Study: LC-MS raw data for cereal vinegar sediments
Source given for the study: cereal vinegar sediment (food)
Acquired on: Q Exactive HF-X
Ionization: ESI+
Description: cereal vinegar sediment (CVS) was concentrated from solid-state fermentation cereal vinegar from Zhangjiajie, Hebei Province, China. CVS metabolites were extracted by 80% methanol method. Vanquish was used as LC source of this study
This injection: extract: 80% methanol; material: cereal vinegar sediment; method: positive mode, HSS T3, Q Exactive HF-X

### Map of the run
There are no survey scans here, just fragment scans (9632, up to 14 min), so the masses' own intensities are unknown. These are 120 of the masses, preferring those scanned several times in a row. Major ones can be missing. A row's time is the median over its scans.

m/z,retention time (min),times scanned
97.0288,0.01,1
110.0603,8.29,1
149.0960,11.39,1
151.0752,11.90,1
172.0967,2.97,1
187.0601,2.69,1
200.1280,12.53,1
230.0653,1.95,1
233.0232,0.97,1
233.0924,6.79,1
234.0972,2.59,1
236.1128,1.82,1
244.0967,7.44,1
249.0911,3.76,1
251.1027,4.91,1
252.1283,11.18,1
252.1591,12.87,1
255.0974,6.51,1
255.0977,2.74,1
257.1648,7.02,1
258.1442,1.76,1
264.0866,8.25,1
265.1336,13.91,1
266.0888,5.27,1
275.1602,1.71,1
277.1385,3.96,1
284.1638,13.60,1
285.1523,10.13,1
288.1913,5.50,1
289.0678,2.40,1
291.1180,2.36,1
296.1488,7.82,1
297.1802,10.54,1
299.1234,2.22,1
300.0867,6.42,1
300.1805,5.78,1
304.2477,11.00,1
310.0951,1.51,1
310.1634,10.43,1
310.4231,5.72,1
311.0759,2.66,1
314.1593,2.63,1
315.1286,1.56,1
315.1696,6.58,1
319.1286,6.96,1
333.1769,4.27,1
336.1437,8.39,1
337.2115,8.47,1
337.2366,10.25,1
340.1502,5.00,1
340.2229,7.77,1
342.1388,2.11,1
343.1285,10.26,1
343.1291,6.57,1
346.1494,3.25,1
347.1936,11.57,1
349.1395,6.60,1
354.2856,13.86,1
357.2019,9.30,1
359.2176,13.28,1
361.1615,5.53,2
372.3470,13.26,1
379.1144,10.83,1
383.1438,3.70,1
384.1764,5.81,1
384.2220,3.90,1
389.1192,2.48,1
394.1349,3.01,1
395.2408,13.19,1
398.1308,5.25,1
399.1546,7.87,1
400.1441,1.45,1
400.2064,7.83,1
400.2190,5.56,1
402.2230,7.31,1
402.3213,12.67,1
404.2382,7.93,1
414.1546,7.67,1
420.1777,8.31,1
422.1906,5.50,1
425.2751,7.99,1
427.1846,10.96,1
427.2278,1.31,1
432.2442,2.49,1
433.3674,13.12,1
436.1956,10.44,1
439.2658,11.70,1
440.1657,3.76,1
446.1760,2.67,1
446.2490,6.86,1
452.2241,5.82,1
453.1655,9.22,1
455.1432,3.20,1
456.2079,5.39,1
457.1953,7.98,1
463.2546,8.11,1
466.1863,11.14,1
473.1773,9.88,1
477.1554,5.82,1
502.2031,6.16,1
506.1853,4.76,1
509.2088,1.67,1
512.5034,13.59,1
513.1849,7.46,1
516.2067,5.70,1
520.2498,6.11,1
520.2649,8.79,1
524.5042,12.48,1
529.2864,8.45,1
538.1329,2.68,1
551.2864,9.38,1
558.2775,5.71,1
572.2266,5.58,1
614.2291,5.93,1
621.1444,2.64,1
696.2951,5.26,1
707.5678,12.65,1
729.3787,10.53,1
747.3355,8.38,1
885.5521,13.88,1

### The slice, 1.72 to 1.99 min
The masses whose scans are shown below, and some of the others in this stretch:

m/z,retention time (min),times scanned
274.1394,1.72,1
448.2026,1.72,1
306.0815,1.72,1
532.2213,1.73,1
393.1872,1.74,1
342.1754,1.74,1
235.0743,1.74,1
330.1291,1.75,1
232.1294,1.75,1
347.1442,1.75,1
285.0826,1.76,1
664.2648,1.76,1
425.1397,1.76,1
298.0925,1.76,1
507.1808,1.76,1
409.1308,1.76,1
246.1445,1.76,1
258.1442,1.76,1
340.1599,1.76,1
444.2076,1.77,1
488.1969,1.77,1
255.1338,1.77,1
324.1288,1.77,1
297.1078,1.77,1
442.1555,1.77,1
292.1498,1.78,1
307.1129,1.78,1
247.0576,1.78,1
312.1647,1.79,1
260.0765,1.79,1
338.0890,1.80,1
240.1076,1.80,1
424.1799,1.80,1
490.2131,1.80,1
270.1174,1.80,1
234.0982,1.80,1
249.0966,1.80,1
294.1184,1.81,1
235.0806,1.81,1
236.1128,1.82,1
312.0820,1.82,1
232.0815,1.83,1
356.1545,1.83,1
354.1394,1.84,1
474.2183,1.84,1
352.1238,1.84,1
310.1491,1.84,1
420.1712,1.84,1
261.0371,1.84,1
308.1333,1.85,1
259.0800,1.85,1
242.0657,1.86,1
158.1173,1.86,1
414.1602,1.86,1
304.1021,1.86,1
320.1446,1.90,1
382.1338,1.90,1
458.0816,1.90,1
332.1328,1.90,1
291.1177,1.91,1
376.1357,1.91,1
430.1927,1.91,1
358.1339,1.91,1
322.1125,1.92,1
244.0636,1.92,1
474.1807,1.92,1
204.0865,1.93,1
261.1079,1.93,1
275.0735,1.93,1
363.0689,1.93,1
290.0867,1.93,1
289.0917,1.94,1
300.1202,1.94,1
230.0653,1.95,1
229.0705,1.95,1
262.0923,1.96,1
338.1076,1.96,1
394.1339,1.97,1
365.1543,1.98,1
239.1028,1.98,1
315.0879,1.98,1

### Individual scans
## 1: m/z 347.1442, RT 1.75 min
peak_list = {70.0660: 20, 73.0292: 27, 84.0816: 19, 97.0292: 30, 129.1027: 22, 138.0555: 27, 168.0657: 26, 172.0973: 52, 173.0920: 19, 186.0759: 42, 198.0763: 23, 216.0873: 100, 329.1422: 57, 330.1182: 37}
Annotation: Losses from the precursor: NH3 to 330.1182. Small ions: 172.0973 C8H14NO3+, 138.0555 C7H8NO2+, 129.1027 C6H13N2O+, 97.0292 C5H5O2+, 84.0816 C5H10N+, 73.0292 C3H5O2+, 70.0660 C4H8N+. Commonly read as 84.0816 (lysine or pipecolate immonium), 70.0660 (proline immonium), though other structures fit.

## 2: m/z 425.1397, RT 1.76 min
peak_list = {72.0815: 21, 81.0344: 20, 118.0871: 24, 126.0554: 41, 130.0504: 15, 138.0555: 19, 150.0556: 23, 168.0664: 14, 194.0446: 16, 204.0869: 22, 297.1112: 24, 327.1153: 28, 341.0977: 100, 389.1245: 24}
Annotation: Small ions: 168.0664 C8H10NO3+, 138.0555 C7H8NO2+, 130.0504 C5H8NO3+, 126.0554 C6H8NO2+, 118.0871 C5H12NO2+, 81.0344 C5H5O+, 72.0815 C4H10N+.

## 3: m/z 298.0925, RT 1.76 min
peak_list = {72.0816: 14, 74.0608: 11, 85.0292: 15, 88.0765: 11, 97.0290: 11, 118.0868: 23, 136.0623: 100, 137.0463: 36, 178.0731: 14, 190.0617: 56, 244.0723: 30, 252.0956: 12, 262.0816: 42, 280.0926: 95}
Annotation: Small ions: 137.0463 C5H5N4O+, 136.0623 C5H6N5+, 118.0868 C5H12NO2+, 97.0290 C5H5O2+, 88.0765 C4H10NO+, 85.0292 C4H5O2+, 74.0608 C3H8NO+, 72.0816 C4H10N+. Commonly read as 136.0623 (protonated adenine), though other structures fit.

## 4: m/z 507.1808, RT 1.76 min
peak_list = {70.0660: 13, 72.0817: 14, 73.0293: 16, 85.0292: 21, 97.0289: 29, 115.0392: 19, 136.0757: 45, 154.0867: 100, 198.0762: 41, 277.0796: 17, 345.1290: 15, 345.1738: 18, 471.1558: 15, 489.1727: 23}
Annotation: Losses from the precursor: H2O to 489.1727, C6H10O5 to 345.1290. Small ions: 154.0867 C8H12NO2+, 115.0392 C5H7O3+, 97.0289 C5H5O2+, 85.0292 C4H5O2+, 73.0293 C3H5O2+.

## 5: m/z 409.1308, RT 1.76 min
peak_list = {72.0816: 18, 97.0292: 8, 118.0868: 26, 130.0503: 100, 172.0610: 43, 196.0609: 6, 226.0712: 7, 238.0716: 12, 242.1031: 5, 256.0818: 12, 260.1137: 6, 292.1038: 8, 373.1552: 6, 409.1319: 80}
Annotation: Small ions: 130.0503 C5H8NO3+, 118.0868 C5H12NO2+, 97.0292 C5H5O2+, 72.0816 C4H10N+.

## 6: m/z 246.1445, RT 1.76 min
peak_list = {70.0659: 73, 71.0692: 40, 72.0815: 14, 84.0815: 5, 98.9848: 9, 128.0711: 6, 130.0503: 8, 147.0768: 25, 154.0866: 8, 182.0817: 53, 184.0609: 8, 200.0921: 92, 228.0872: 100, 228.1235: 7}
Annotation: Ion formula probably C10H20N3O4+.
Chance of each structure for C10H19N3O4 [M+H]+:
H-Val-Gln-OH, CC(C)C(N)C(=O)NC(CCC(N)=O)C(=O)O 10%
none of these 90%
Annotated peaks:
200.0921 = C9H14NO4+
182.0817 = C9H12NO3+
154.0866 = C8H12NO2+
147.0768 = C5H11N2O3+
130.0503 = C5H8NO3+
128.0711 = C6H10NO2+
84.0815 = C5H10N+
72.0815 = C4H10N+
70.0659 = C4H8N+

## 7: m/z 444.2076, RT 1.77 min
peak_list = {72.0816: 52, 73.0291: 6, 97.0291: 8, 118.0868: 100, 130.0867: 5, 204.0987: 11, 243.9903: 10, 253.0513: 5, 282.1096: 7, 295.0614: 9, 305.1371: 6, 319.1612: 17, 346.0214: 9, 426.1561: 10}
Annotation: Small ions: 118.0868 C5H12NO2+, 97.0291 C5H5O2+, 73.0291 C3H5O2+, 72.0816 C4H10N+.

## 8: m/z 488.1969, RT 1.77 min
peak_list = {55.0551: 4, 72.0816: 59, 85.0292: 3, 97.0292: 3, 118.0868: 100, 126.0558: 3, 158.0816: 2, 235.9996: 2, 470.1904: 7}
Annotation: Small ions: 118.0868 C5H12NO2+, 72.0816 C4H10N+. Candidate ion formulas, none certain: C18H34NO14+ 0.89.

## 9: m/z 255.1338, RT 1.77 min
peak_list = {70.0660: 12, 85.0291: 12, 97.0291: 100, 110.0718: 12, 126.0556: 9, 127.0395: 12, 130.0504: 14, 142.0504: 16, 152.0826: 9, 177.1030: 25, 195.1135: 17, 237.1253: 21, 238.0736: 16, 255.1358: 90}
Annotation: Ion formula C12H19N2O4+; adduct and structure open.
Annotated peaks:
255.1358 = C12H19N2O4+ precursor
237.1253 = C12H17N2O3+
195.1135 = C10H15N2O2+
177.1030 = C10H13N2O+
142.0504 = C6H8NO3+
130.0504 = C5H8NO3+
127.0395 = C6H7O3+
126.0556 = C6H8NO2+
97.0291 = C5H5O2+
85.0291 = C4H5O2+
70.0660 = C4H8N+

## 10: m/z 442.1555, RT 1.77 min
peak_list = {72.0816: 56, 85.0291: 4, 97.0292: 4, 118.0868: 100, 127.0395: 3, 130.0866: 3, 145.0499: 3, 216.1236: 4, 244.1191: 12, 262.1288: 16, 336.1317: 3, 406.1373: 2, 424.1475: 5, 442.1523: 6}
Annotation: Level 4: C16H28NO13+.
Annotated peaks:
442.1523 = C16H28NO13+ precursor
424.1475 = C16H26NO12+
262.1288 = C11H20NO6+
244.1191 = C11H18NO5+
216.1236 = C10H18NO4+
118.0868 = C5H12NO2+
97.0292 = C5H5O2+
85.0291 = C4H5O2+
72.0816 = C4H10N+

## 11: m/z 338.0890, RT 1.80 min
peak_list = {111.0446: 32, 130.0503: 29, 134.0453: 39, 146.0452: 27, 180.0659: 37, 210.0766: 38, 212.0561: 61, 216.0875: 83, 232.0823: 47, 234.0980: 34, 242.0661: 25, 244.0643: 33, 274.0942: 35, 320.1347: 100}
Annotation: Small ions: 146.0452 C5H8NO4+, 130.0503 C5H8NO3+, 111.0446 C6H7O2+.

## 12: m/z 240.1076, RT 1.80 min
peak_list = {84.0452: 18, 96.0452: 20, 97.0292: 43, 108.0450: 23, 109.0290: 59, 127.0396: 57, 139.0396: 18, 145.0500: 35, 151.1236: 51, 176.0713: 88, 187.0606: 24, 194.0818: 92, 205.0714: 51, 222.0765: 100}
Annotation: Ion formula C8H18NO7+; adduct and structure open.
Annotated peaks:
205.0714 = C8H13O6+
187.0606 = C8H11O5+
145.0500 = C6H9O4+
139.0396 = C7H7O3+
127.0396 = C6H7O3+
109.0290 = C6H5O2+
97.0292 = C5H5O2+

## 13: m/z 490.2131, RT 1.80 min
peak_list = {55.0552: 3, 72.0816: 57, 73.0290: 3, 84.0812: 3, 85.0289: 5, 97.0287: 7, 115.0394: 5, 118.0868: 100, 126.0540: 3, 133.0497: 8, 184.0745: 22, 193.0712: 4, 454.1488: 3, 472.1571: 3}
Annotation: Candidate ion formulas, none certain: C18H36NO14+ 0.73. Under C18H36NO14+: fragments: 133.0497 C5H9O4+, 115.0394 C5H7O3+, 97.0287 C5H5O2+, 85.0289 C4H5O2+.

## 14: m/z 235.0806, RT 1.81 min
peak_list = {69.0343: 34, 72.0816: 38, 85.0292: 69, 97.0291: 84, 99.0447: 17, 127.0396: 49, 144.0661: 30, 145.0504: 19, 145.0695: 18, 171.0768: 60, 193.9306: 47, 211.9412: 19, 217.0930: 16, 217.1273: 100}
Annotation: Small ions: 171.0768 C7H11N2O3+, 145.0504 C6H9O4+, 144.0661 C6H10NO3+, 127.0396 C6H7O3+, 99.0447 C5H7O2+, 97.0291 C5H5O2+, 85.0292 C4H5O2+, 72.0816 C4H10N+, 69.0343 C4H5O+.

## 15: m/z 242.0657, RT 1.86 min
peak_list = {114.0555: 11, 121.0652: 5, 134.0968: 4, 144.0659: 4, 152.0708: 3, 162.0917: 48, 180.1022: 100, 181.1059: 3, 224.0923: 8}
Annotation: Small ions: 114.0555 C5H8NO2+.

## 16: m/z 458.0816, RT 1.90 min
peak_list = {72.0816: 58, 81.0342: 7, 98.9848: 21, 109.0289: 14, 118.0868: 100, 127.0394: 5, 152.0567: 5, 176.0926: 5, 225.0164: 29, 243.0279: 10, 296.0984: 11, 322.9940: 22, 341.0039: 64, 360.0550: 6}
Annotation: Small ions: 118.0868 C5H12NO2+, 109.0289 C6H5O2+, 81.0342 C5H5O+, 72.0816 C4H10N+. Candidate ion formulas, none certain: C16H22NNaO11P+ 0.21.

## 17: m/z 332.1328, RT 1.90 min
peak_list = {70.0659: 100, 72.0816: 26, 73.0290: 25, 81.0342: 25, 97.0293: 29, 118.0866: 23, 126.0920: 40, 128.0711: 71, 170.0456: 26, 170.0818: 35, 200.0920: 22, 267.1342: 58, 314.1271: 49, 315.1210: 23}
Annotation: Losses from the precursor: C5H8O4 to 200.0920, C6H10O5 to 170.0818. Small ions: 170.0818 C8H12NO3+, 128.0711 C6H10NO2+, 126.0920 C7H12NO+, 118.0866 C5H12NO2+, 97.0293 C5H5O2+, 81.0342 C5H5O+, 73.0290 C3H5O2+, 72.0816 C4H10N+, 70.0659 C4H8N+. Commonly read as 70.0659 (proline immonium), though other structures fit.

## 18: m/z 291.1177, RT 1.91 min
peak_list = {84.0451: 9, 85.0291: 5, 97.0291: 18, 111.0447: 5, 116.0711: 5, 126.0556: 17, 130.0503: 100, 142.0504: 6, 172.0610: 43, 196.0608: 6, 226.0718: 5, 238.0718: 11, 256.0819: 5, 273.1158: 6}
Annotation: Small ions: 142.0504 C6H8NO3+, 130.0503 C5H8NO3+, 126.0556 C6H8NO2+, 116.0711 C5H10NO2+, 111.0447 C6H7O2+, 97.0291 C5H5O2+, 85.0291 C4H5O2+, 84.0451 C4H6NO+.

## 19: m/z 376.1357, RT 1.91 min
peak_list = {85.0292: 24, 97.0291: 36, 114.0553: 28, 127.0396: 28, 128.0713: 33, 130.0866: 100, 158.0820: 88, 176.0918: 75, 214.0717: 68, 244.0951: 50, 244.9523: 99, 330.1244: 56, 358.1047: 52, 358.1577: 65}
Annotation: Losses from the precursor: C5H8O4 to 244.0951. Small ions: 158.0820 C7H12NO3+, 130.0866 C6H12NO2+, 128.0713 C6H10NO2+, 127.0396 C6H7O3+, 114.0553 C5H8NO2+, 97.0291 C5H5O2+, 85.0292 C4H5O2+.

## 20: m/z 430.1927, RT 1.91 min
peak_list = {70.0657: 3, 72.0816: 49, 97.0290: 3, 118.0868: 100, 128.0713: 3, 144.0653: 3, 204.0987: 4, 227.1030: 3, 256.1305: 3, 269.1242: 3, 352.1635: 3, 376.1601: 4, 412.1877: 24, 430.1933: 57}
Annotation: Small ions: 118.0868 C5H12NO2+, 72.0816 C4H10N+.

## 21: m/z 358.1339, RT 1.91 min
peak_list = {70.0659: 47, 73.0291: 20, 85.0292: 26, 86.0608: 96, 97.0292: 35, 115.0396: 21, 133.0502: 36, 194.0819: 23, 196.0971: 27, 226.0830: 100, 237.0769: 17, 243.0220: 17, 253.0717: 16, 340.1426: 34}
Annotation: Small ions: 133.0502 C5H9O4+, 115.0396 C5H7O3+, 97.0292 C5H5O2+, 86.0608 C4H8NO+, 85.0292 C4H5O2+, 73.0291 C3H5O2+, 70.0659 C4H8N+. Commonly read as 70.0659 (proline immonium), though other structures fit.

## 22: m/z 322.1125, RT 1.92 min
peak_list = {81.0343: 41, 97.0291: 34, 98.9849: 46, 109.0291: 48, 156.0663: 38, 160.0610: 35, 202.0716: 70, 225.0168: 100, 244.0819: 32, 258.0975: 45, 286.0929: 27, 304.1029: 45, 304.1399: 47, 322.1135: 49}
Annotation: Ion formula C12H20NO9+; adduct and structure open. Class: Carboxylic acids and derivatives.
Annotated peaks:
322.1135 = C12H20NO9+ precursor
286.0929 = C12H16NO7+
258.0975 = C11H16NO6+
244.0819 = C10H14NO6+
202.0716 = C8H12NO5+
160.0610 = C6H10NO4+
156.0663 = C7H10NO3+
109.0291 = C6H5O2+
97.0291 = C5H5O2+
81.0343 = C5H5O+

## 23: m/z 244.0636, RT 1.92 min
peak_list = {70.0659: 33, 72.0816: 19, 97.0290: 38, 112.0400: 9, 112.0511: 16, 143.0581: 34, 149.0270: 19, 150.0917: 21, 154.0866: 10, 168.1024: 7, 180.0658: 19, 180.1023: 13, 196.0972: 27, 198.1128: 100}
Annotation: Small ions: 154.0866 C8H12NO2+, 150.0917 C9H12NO+, 112.0400 C5H6NO2+, 97.0290 C5H5O2+, 72.0816 C4H10N+, 70.0659 C4H8N+. Commonly read as 70.0659 (proline immonium), though other structures fit.

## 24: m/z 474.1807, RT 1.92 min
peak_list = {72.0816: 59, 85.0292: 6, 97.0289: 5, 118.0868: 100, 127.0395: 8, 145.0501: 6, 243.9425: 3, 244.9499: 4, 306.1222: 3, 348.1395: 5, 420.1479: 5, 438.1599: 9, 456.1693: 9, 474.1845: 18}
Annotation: Small ions: 145.0501 C6H9O4+, 127.0395 C6H7O3+, 118.0868 C5H12NO2+, 97.0289 C5H5O2+, 85.0292 C4H5O2+, 72.0816 C4H10N+.

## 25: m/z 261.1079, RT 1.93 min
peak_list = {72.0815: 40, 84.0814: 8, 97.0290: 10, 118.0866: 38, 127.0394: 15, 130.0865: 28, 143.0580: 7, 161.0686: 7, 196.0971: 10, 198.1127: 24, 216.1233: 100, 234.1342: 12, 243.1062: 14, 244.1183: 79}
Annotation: Small ions: 130.0865 C6H12NO2+, 127.0394 C6H7O3+, 118.0866 C5H12NO2+, 97.0290 C5H5O2+, 84.0814 C5H10N+, 72.0815 C4H10N+.

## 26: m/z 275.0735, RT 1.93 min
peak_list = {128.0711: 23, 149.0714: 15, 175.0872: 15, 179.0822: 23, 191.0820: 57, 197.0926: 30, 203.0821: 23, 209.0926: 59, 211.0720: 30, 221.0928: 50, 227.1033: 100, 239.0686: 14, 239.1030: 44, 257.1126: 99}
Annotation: Probably not a sample metabolite as such: calcium adduct ion, CaC9H19N2O3S+.

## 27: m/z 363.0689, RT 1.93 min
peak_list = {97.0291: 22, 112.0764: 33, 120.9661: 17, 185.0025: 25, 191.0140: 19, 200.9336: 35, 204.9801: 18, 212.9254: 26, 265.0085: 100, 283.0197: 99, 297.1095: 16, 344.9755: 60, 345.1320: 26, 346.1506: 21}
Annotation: Small ions: 112.0764 C6H10NO+, 97.0291 C5H5O2+.

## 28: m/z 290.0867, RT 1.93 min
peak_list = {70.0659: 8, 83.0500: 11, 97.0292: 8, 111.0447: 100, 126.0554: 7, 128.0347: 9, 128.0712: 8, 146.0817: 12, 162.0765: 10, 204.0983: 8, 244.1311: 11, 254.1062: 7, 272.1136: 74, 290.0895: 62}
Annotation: Ion formula probably C11H16NO8+. Another ion of the same compound would help confirm this.
Annotated peaks:
290.0895 = C11H16NO8+ precursor
162.0765 = C6H12NO4+
146.0817 = C6H12NO3+
128.0712 = C6H10NO2+
128.0347 = C5H6NO3+
126.0554 = C6H8NO2+
111.0447 = C6H7O2+
97.0292 = C5H5O2+
83.0500 = C5H7O+
70.0659 = C4H8N+

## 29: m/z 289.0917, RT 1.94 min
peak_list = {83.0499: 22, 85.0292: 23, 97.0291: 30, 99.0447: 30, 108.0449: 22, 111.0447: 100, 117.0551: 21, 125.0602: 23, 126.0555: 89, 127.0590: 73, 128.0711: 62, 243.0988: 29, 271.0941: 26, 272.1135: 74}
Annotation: Small ions: 128.0711 C6H10NO2+, 126.0555 C6H8NO2+, 125.0602 C7H9O2+, 117.0551 C5H9O3+, 111.0447 C6H7O2+, 108.0449 C6H6NO+, 99.0447 C5H7O2+, 97.0291 C5H5O2+, 85.0292 C4H5O2+, 83.0499 C5H7O+.

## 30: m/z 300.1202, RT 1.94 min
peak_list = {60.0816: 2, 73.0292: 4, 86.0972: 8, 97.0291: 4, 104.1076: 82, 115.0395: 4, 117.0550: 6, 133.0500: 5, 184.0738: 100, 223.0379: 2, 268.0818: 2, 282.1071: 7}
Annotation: Likely the lipid LPC 2:0 (C10H22NO7P, [M+H]+).
Annotated peaks:
184.0738 = C5H15NO4P+
133.0500 = C5H9O4+
117.0550 = C5H9O3+
115.0395 = C5H7O3+
104.1076 = C5H14NO+
97.0291 = C5H5O2+
86.0972 = C5H12N+

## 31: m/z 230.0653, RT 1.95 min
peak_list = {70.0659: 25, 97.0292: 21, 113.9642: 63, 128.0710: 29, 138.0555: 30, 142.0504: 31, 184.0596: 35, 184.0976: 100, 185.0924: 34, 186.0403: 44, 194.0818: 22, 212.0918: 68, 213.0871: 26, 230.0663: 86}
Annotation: Ion formula probably C9H12NO6+. This spectrum alone may not be enough to confirm it.

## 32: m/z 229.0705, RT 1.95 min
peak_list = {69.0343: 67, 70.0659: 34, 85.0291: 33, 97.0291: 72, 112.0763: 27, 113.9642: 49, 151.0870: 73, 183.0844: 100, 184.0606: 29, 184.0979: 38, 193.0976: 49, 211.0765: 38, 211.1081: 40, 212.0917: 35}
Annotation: Losses from the precursor: C5H8O4 to 97.0291. Small ions: 97.0291 C5H5O2+, 85.0291 C4H5O2+, 70.0659 C4H8N+, 69.0343 C4H5O+. Commonly read as 70.0659 (proline immonium), though other structures fit.

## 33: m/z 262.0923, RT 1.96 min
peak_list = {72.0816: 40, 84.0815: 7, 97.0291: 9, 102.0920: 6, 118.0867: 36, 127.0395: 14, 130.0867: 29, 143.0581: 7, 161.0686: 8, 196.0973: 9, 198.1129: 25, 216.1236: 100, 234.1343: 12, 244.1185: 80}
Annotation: Small ions: 130.0867 C6H12NO2+, 127.0395 C6H7O3+, 118.0867 C5H12NO2+, 102.0920 C5H12NO+, 97.0291 C5H5O2+, 84.0815 C5H10N+, 72.0816 C4H10N+.

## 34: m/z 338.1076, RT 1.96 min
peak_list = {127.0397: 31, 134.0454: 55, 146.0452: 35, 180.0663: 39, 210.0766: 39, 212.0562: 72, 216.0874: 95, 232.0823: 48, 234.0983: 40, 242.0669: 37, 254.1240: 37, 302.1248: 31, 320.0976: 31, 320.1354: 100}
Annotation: Likely formula C12H19NO10 ([M+H]+, ion C12H20NO10+). Class: Carboxylic acids and derivatives.
Annotated peaks:
254.1240 = C9H20NO7+
242.0669 = C10H12NO6+
234.0983 = C9H16NO6+
232.0823 = C9H14NO6+
216.0874 = C9H14NO5+
212.0562 = C9H10NO5+
210.0766 = C10H12NO4+
180.0663 = C9H10NO3+
146.0452 = C5H8NO4+
134.0454 = C4H8NO4+
127.0397 = C6H7O3+

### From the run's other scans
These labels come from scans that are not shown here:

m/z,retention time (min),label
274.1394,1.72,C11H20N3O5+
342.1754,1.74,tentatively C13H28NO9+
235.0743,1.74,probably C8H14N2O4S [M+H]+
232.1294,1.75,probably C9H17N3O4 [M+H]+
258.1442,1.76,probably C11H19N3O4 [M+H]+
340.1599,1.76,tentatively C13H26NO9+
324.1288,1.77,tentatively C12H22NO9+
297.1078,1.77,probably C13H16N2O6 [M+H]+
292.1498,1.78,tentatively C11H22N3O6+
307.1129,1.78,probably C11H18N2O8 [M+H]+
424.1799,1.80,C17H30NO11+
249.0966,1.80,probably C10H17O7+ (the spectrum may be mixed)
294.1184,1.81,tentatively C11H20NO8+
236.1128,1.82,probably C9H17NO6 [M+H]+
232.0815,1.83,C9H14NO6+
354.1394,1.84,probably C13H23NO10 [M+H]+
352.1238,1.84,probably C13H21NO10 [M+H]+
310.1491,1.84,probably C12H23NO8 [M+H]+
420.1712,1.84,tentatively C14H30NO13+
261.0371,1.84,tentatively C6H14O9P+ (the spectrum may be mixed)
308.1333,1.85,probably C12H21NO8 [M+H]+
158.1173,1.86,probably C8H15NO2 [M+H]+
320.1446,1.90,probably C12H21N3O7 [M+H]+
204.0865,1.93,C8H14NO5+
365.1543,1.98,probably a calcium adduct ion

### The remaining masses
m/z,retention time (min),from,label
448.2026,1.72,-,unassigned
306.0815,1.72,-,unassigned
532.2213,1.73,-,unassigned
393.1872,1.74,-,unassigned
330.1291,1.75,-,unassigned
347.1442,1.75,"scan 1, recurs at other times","unassigned (perhaps background, or a peak's tail)"
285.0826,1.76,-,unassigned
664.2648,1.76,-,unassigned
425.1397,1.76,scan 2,unassigned
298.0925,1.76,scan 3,unassigned
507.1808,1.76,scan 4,unassigned
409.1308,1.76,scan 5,unassigned
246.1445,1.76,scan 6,tentatively C10H20N3O4+
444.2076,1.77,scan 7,unassigned
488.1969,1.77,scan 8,unassigned
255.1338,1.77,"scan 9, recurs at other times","C12H19N2O4+ (perhaps background, or a peak's tail)"
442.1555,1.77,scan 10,C16H28NO13+
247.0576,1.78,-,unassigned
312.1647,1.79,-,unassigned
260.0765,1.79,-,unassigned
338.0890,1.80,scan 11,unassigned
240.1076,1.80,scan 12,C8H18NO7+
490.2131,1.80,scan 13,unassigned
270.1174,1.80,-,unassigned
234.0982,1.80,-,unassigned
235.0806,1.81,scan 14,unassigned
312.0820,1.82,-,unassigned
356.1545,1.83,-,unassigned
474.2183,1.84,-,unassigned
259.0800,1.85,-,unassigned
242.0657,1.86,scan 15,unassigned
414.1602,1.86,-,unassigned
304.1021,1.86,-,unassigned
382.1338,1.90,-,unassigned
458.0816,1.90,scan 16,unassigned
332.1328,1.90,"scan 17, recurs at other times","unassigned (perhaps background, or a peak's tail)"
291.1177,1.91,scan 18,unassigned
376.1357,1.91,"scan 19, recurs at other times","unassigned (perhaps background, or a peak's tail)"
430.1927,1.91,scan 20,unassigned
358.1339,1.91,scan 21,unassigned
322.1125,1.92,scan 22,C12H20NO9+
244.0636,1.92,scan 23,unassigned
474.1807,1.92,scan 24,unassigned
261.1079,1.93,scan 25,unassigned
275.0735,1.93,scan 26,probably a calcium adduct ion
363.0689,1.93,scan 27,unassigned
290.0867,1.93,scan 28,tentatively C11H16NO8+
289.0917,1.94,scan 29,unassigned
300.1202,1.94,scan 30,"likely LPC 2:0, C10H22NO7P [M+H]+, often an added standard"
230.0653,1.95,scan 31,tentatively C9H12NO6+
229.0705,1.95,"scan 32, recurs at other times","unassigned (perhaps background, or a peak's tail)"
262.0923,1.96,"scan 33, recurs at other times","unassigned (perhaps background, or a peak's tail)"
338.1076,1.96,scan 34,probably C12H19NO10 [M+H]+
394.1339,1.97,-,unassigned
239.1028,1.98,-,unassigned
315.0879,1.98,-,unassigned